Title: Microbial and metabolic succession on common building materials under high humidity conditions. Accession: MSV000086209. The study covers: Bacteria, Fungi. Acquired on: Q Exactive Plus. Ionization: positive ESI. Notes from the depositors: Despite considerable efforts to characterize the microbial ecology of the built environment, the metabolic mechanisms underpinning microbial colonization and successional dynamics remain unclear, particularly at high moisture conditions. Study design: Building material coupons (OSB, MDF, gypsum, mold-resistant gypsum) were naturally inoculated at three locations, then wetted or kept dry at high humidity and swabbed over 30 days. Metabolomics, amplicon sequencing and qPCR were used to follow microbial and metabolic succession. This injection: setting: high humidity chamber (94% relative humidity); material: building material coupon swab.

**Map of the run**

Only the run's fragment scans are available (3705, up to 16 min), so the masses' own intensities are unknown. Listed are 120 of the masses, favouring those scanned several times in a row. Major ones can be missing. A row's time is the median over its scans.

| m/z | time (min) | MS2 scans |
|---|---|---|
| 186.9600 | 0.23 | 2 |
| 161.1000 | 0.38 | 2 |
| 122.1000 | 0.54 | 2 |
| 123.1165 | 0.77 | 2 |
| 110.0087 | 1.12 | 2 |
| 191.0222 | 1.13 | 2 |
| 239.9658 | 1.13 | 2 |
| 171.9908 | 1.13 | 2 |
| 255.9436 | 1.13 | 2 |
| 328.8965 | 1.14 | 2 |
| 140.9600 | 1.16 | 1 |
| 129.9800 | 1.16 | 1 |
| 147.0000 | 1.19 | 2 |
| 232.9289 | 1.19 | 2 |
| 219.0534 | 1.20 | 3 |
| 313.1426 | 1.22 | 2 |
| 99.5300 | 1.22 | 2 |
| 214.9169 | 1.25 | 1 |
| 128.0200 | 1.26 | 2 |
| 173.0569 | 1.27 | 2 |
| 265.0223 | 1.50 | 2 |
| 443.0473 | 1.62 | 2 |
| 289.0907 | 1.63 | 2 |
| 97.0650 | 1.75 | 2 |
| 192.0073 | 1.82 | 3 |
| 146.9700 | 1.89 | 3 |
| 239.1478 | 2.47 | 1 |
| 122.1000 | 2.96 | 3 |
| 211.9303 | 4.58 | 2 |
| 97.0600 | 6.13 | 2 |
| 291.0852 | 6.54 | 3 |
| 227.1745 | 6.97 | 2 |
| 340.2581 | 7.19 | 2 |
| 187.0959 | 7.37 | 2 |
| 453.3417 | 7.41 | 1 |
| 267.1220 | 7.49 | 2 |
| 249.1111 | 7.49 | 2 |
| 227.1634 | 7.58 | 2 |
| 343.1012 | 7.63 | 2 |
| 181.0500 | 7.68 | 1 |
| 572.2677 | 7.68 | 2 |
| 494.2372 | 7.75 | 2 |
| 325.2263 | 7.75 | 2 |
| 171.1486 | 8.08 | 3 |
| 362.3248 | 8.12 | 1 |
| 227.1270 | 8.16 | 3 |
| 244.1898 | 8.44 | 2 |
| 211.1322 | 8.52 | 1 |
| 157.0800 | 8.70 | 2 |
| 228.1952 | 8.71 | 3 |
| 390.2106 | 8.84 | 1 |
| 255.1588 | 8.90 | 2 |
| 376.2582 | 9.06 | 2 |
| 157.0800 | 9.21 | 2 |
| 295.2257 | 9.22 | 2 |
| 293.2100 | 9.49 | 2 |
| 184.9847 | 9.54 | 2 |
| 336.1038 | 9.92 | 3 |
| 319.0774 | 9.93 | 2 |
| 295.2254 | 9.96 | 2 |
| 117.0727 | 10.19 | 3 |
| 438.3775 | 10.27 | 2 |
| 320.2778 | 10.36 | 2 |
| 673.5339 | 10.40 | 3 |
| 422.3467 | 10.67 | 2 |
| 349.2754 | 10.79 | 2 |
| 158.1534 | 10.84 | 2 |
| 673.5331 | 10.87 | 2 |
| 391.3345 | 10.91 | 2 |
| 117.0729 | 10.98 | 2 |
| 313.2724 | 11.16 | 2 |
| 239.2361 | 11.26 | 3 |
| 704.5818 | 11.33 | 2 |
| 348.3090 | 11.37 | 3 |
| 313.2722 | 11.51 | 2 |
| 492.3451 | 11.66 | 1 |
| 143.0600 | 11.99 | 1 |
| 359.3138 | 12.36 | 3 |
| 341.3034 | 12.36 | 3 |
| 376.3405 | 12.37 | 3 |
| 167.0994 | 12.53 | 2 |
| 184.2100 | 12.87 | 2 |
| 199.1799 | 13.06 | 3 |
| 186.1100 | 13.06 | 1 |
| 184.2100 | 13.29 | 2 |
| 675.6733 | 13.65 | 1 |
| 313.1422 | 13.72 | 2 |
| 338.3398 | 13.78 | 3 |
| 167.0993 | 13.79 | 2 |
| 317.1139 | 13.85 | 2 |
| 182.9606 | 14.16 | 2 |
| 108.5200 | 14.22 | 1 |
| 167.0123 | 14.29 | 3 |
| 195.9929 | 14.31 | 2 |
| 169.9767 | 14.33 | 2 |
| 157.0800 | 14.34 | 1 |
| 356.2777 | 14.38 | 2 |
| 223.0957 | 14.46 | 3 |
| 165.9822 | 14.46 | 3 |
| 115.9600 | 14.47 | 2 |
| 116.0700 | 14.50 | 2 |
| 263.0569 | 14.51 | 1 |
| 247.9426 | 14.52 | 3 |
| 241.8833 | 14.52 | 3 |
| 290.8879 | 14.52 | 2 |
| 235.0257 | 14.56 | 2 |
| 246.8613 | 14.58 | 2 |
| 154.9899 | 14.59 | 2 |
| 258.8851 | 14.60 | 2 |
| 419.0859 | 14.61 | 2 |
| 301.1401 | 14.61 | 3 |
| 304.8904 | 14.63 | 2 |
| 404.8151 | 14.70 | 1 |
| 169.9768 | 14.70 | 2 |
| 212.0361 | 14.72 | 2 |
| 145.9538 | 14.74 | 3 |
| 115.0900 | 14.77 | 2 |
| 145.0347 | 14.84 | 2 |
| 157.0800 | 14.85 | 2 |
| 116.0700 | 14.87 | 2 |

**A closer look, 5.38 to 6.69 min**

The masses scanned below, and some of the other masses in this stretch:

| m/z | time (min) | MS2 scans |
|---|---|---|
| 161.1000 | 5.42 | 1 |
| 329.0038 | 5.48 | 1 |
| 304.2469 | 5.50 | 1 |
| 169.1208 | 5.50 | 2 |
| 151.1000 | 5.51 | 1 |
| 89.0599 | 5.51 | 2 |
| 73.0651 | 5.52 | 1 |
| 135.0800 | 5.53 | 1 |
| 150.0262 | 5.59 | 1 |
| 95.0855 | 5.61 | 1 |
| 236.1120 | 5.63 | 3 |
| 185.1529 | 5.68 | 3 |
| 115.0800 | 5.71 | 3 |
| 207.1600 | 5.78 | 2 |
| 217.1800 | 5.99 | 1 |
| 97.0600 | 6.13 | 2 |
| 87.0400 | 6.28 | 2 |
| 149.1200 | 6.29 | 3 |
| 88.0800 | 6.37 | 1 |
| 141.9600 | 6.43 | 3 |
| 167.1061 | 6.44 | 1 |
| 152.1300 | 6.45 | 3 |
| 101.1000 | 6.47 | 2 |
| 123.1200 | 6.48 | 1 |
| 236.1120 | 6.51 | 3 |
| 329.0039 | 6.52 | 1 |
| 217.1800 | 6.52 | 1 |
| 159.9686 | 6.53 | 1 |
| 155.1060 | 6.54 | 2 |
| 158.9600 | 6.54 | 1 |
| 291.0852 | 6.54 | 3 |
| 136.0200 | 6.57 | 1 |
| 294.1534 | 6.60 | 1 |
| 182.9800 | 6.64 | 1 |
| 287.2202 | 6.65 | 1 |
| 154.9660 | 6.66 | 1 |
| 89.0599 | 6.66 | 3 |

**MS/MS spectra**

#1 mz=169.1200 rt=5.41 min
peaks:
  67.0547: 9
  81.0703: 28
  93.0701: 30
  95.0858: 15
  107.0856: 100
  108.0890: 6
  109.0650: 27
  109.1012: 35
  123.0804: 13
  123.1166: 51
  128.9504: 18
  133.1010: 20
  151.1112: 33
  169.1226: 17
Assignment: Likely formula C10H16O2 ([M+H]+, ion C10H17O2+). (p = 0.86)

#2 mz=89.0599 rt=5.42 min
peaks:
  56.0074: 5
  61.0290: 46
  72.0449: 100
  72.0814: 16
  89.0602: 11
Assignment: Mass differences fit C2H4 to 61.0290. Best ion formula, uncertain: C4H9O2+. A better scan would help confirm this. Some main peaks are unassigned, so the spectrum may be mixed.

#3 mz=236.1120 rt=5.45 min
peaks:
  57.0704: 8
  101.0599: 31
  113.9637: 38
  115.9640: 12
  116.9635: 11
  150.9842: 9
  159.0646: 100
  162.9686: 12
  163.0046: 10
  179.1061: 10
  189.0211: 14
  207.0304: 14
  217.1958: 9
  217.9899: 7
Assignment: Tentatively triacetin, CC(=O)OCC(COC(C)=O)OC(C)=O (C9H14O6, [M+NH4]+). (p = 0.56).
Ranked candidates for C9H14O6 [M+NH4]+: triacetin, CC(=O)OCC(COC(C)=O)OC(C)=O (0.56) | 1,1-diacetyloxypropan-2-yl acetate, CC(=O)OC(C)C(OC(C)=O)OC(C)=O (0.08) | something else (0.36)

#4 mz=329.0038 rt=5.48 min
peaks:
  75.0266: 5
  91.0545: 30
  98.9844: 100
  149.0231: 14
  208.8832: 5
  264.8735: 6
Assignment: By mass alone: 91.0545 C7H7+. Possible markers: 91.0545 (benzyl or tropylium). Tentative formulas, best first: C12H10O9P+ 0.68. Top candidate: [M+H]+ of C12H9O9P. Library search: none.

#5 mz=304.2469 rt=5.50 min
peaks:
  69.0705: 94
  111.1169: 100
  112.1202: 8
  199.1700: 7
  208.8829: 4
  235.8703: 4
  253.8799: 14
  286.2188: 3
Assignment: Tentatively 2,2,4-Trimethyl-1,3-pentadienol diisobutyrate, CC(C)C(=O)OCC(C)(C)C(OC(=O)C(C)C)C(C)C (C16H30O4, [M+NH4]+). (p = 0.64).
Ranked candidates for C16H30O4 [M+NH4]+: 2,2,4-Trimethyl-1,3-pentadienol diisobutyrate, CC(C)C(=O)OCC(C)(C)C(OC(=O)C(C)C)C(C)C (0.64) | (3-butanoyloxy-2,2,4-trimethylpentyl) butanoate, CCCC(=O)OCC(C)(C)C(OC(=O)CCC)C(C)C (0.04) | something else (0.32)

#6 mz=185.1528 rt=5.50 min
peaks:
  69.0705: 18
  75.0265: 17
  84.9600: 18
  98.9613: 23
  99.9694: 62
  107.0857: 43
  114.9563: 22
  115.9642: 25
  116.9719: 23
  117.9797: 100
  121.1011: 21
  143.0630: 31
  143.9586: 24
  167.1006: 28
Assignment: Likely formula C11H20O2 ([M+H]+, ion C11H21O2+). Some main peaks are unassigned, so the spectrum may be mixed.

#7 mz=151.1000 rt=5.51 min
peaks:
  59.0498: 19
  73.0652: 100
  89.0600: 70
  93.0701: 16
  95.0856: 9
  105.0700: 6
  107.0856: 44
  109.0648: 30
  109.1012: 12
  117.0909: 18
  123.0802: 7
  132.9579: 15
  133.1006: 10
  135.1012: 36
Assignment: By mass alone: 109.1012 C8H13+, 107.0856 C8H11+, 105.0700 C8H9+, 95.0856 C7H11+, 93.0701 C7H9+. No confident formula. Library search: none.

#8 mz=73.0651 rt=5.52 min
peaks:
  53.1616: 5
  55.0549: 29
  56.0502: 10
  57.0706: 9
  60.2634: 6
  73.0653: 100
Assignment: Mass differences fit H2O to 55.0549. Ion formula C4H9O+; adduct and structure open. A better scan would help confirm this.

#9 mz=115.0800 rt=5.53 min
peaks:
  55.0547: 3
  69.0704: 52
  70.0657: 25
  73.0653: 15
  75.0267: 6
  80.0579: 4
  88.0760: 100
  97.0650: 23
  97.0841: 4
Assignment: No confident formula. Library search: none.

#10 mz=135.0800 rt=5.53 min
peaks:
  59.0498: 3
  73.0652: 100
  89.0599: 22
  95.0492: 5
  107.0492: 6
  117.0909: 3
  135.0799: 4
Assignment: Ion formula C9H11O+; adduct and structure open.

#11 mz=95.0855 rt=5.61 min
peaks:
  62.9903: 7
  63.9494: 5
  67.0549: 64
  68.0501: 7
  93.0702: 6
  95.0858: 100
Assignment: Ion formula C7H11+; adduct and structure open. (p = 0.99)

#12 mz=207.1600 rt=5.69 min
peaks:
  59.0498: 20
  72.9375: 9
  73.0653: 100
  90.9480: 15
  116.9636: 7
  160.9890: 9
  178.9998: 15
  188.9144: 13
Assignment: Likely formula C10H22O4 ([M+H]+, ion C10H23O4+). (p = 0.97).
Ranked candidates for C10H22O4 [M+H]+: COCC(C)OCC(C)OCC(C)O (0.42) | 2-[2-(2-methoxypropoxy)propoxy]propan-1-ol, COC(C)COC(C)COC(C)CO (0.08) | 1-[2-(2-methoxypropoxy)propoxy]propan-2-ol, COC(C)COC(C)COCC(C)O (0.04) | 1-[2-(1-methoxypropan-2-yloxy)propoxy]propan-2-ol, COCC(C)OC(C)COCC(C)O (0.03) | 1-[1-(2-methoxypropoxy)propan-2-yloxy]propan-2-ol, COC(C)COCC(C)OCC(C)O (0.03) | something else (0.40)

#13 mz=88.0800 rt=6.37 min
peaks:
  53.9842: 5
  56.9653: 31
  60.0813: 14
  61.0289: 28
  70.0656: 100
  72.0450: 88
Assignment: No confident formula. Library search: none.

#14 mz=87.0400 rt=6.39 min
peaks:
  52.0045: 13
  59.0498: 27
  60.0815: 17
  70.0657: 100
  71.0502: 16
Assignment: No confident formula. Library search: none.

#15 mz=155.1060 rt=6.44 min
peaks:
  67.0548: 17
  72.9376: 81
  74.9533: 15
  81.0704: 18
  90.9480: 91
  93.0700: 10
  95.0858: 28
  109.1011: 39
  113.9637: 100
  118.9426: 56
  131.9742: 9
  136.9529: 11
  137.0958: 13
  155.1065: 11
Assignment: Mass differences fit H2O to 137.0958, CH2O2 to 109.1011, C2H4O2 to 95.0858. Likely formula C9H14O2 ([M+H]+, ion C9H15O2+). Some main peaks are unassigned, so the spectrum may be mixed.

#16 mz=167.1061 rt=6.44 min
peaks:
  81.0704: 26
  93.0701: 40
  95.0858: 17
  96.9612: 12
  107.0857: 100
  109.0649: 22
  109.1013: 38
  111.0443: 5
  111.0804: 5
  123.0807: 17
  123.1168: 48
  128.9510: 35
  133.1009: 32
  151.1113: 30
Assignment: Mass differences fit CO2 to 123.1168, C2H4O2 to 107.0857. Likely formula C10H14O2 ([M+H]+, ion C10H15O2+). (p = 0.76).
Ranked candidates for C10H14O2 [M+H]+: Nepetalactone, CC1=COC(=O)C2C(C)CCC12 (0.07) | Wine lactone, CC1=CC2OC(=O)C(C)C2CC1 (0.04) | something else (0.89)

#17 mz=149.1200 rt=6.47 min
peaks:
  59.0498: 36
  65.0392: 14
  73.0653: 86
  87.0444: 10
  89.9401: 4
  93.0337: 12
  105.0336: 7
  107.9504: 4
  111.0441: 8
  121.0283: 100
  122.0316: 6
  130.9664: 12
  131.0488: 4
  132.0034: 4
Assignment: No confident formula. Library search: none.

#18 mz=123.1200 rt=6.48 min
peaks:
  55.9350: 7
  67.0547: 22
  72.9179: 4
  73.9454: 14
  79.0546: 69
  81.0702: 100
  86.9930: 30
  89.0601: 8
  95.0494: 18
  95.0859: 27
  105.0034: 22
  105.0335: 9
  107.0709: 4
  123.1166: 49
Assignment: No confident formula. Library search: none.

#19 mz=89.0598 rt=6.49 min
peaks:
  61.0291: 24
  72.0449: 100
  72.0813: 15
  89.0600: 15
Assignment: Mass differences fit C2H4 to 61.0291. Ion formula C4H9O2+; adduct and structure open. A better scan would help confirm this. Some main peaks are unassigned, so the spectrum may be mixed.

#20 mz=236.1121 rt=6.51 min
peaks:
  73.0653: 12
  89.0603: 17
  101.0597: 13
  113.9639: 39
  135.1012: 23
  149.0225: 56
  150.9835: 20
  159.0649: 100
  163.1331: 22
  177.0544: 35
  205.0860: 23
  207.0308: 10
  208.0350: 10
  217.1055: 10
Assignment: Likely formula C9H14O6 ([M+NH4]+, ion C9H18NO6+). Some main peaks are unassigned, so the spectrum may be mixed.

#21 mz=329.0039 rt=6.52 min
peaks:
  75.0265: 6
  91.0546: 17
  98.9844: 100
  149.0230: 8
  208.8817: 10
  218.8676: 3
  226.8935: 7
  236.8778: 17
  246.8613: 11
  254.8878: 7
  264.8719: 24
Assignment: Likely inorganic or metal-containing ion. (p = 0.80)

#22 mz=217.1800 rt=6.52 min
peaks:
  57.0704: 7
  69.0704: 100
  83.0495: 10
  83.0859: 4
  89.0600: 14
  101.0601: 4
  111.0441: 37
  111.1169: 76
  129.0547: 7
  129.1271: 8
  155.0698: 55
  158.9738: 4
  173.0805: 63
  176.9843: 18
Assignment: Likely formula C12H24O3 ([M+H]+, ion C12H25O3+). (p = 0.78).
Ranked candidates for C12H24O3 [M+H]+: CC(C)C(=O)OCC(C)(C)C(O)C(C)C (0.27) | (1-hydroxy-2,2,4-trimethylpentan-3-yl) 2-methylpropanoate, CC(C)C(=O)OC(C(C)C)C(C)(C)CO (0.05) | 3-hydroxy-2,4,4-trimethylpentyl 2-methylpropanoate, CC(C)C(=O)OCC(C)C(O)C(C)(C)C (0.03) | something else (0.65)

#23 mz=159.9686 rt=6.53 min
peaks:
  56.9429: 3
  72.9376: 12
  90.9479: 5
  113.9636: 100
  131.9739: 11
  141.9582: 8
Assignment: Likely inorganic or metal-containing ion. (p = 0.80)

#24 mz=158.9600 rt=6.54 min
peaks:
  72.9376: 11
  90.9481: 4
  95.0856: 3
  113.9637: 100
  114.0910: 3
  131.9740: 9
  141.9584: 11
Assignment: Likely inorganic or metal-containing ion. (p = 0.80)

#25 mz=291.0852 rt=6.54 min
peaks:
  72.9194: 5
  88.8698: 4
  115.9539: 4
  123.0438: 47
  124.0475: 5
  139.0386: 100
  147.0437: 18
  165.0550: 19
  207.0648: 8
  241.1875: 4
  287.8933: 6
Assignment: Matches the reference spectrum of epicatechin. Formula C15H14O6, ion [M+H]+, structure Oc1cc(O)c2c(c1)OC(c1ccc(O)c(O)c1)C(O)C2. Ambiguous: 3`,4,4`,5,7-Pentahydroxyflavan (Oc1cc(O)c2c(c1)OC(c1ccc(O)c(O)c1)CC2O) fits too.

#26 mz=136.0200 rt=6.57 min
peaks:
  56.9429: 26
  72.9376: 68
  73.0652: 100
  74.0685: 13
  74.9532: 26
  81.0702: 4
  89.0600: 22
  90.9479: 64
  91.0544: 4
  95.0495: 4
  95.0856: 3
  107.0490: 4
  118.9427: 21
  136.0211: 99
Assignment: No confident formula. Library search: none.

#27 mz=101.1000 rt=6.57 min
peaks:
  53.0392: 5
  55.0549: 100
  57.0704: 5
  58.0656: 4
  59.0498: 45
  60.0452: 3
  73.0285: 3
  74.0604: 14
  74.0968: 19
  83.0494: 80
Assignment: No confident formula. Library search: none.

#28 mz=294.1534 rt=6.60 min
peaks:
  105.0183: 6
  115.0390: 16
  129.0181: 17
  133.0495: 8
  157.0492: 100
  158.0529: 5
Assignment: [M+NH4]+ of C12H20O7, probably Triethyl citrate, CCOC(=O)CC(O)(CC(=O)OCC)C(=O)OCC. (p = 0.88).
Ranked candidates for C12H20O7 [M+NH4]+: Triethyl citrate, CCOC(=O)CC(O)(CC(=O)OCC)C(=O)OCC (0.88) | something else (0.12)

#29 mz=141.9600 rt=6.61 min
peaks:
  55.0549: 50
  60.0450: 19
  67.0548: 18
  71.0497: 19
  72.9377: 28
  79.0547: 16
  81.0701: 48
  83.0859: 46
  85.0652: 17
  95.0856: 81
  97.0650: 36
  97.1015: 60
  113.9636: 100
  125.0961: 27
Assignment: No confident formula. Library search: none.

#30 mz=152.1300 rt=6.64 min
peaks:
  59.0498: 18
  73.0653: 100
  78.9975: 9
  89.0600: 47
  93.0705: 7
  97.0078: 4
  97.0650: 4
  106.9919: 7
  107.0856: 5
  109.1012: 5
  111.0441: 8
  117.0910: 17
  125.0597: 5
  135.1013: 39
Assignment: By mass alone: 93.0705 C7H9+. No confident formula. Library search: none.

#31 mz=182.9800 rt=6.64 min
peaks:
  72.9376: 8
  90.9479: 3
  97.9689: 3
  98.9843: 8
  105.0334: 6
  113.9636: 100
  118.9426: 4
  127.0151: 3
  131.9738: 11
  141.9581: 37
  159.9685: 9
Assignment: Likely inorganic or metal-containing ion. (p = 0.80)

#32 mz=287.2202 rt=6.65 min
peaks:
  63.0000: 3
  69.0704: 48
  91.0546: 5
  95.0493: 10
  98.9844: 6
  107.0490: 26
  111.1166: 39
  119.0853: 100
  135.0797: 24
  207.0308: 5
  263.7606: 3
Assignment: [M+H]+ of C16H30O4, probably 2,2,4-Trimethyl-1,3-pentadienol diisobutyrate, CC(C)C(=O)OCC(C)(C)C(OC(=O)C(C)C)C(C)C. (p = 0.81).
Ranked candidates for C16H30O4 [M+H]+: 2,2,4-Trimethyl-1,3-pentadienol diisobutyrate, CC(C)C(=O)OCC(C)(C)C(OC(=O)C(C)C)C(C)C (0.81) | something else (0.19)

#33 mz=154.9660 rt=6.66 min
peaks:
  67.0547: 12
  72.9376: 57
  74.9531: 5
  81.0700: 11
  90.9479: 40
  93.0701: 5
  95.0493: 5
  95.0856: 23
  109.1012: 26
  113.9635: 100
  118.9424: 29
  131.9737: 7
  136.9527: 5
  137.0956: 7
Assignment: Probably not a sample metabolite as such: iron adduct ion, FeC4H5NO2+. (p = 0.92)

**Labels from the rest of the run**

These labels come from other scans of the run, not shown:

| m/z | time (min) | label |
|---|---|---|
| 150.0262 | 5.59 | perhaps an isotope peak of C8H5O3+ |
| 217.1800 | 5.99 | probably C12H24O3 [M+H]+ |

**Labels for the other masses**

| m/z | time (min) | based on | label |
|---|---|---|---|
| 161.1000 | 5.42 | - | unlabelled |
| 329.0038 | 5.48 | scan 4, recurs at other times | unlabelled (perhaps background, or a peak's tail) |
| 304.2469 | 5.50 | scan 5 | tentatively 2,2,4-Trimethyl-1,3-pentadienol diisobutyrate, C16H30O4 [M+NH4]+, usually a lab contaminant |
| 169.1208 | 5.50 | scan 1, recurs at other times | probably C10H16O2 [M+H]+ (perhaps background, or a peak's tail) |
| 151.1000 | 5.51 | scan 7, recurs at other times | unlabelled (perhaps background, or a peak's tail) |
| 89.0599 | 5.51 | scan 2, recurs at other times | tentatively C4H9O2+ (the spectrum may be mixed) (perhaps background, or a peak's tail) |
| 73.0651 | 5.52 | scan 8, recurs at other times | probably C4H9O+ (perhaps background, or a peak's tail) |
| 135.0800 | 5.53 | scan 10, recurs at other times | probably C9H11O+ (perhaps background, or a peak's tail) |
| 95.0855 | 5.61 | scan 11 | C7H11+ |
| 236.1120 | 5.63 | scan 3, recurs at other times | tentatively triacetin, C9H14O6 [M+NH4]+ (perhaps background, or a peak's tail) |
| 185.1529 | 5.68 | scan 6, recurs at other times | probably C11H20O2 [M+H]+ (the spectrum may be mixed) (perhaps background, or a peak's tail) |
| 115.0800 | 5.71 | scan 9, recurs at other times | unlabelled (perhaps background, or a peak's tail) |
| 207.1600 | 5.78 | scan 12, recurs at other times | probably C10H22O4 [M+H]+ (perhaps background, or a peak's tail) |
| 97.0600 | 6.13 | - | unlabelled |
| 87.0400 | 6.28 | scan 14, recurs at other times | unlabelled (perhaps background, or a peak's tail) |
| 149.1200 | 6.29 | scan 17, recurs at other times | unlabelled (perhaps background, or a peak's tail) |
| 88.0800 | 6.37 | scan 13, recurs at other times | unlabelled (perhaps background, or a peak's tail) |
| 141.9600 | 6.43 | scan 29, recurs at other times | unlabelled (perhaps background, or a peak's tail) |
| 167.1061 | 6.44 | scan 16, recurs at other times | probably C10H14O2 [M+H]+ (perhaps background, or a peak's tail) |
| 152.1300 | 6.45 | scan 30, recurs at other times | unlabelled (perhaps background, or a peak's tail) |
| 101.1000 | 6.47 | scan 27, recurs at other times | unlabelled (perhaps background, or a peak's tail) |
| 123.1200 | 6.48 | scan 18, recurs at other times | unlabelled (perhaps background, or a peak's tail) |
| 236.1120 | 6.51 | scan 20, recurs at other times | probably C9H14O6 [M+NH4]+ (the spectrum may be mixed) (perhaps background, or a peak's tail) |
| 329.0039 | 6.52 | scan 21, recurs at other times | probably an inorganic or metal-containing ion (perhaps background, or a peak's tail) |
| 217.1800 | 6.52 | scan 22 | probably C12H24O3 [M+H]+ |
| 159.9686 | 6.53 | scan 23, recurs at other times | probably an inorganic or metal-containing ion (perhaps background, or a peak's tail) |
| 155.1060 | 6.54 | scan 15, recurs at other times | probably C9H14O2 [M+H]+ (the spectrum may be mixed) (perhaps background, or a peak's tail) |
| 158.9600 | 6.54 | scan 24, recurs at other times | probably an inorganic or metal-containing ion (perhaps background, or a peak's tail) |
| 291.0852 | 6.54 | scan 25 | putatively epicatechin or an isomer, C15H14O6 [M+H]+ |
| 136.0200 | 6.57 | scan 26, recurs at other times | unlabelled (perhaps background, or a peak's tail) |
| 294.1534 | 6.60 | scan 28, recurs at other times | likely Triethyl citrate, C12H20O7 [M+NH4]+, usually a lab contaminant (perhaps background, or a peak's tail) |
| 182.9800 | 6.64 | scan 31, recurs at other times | probably an inorganic or metal-containing ion (perhaps background, or a peak's tail) |
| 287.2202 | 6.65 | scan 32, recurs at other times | likely 2,2,4-Trimethyl-1,3-pentadienol diisobutyrate, C16H30O4 [M+H]+, usually a lab contaminant (perhaps background, or a peak's tail) |
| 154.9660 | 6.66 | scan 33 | probably an iron adduct ion |
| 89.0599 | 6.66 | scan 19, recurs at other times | probably C4H9O2+ (the spectrum may be mixed) (perhaps background, or a peak's tail) |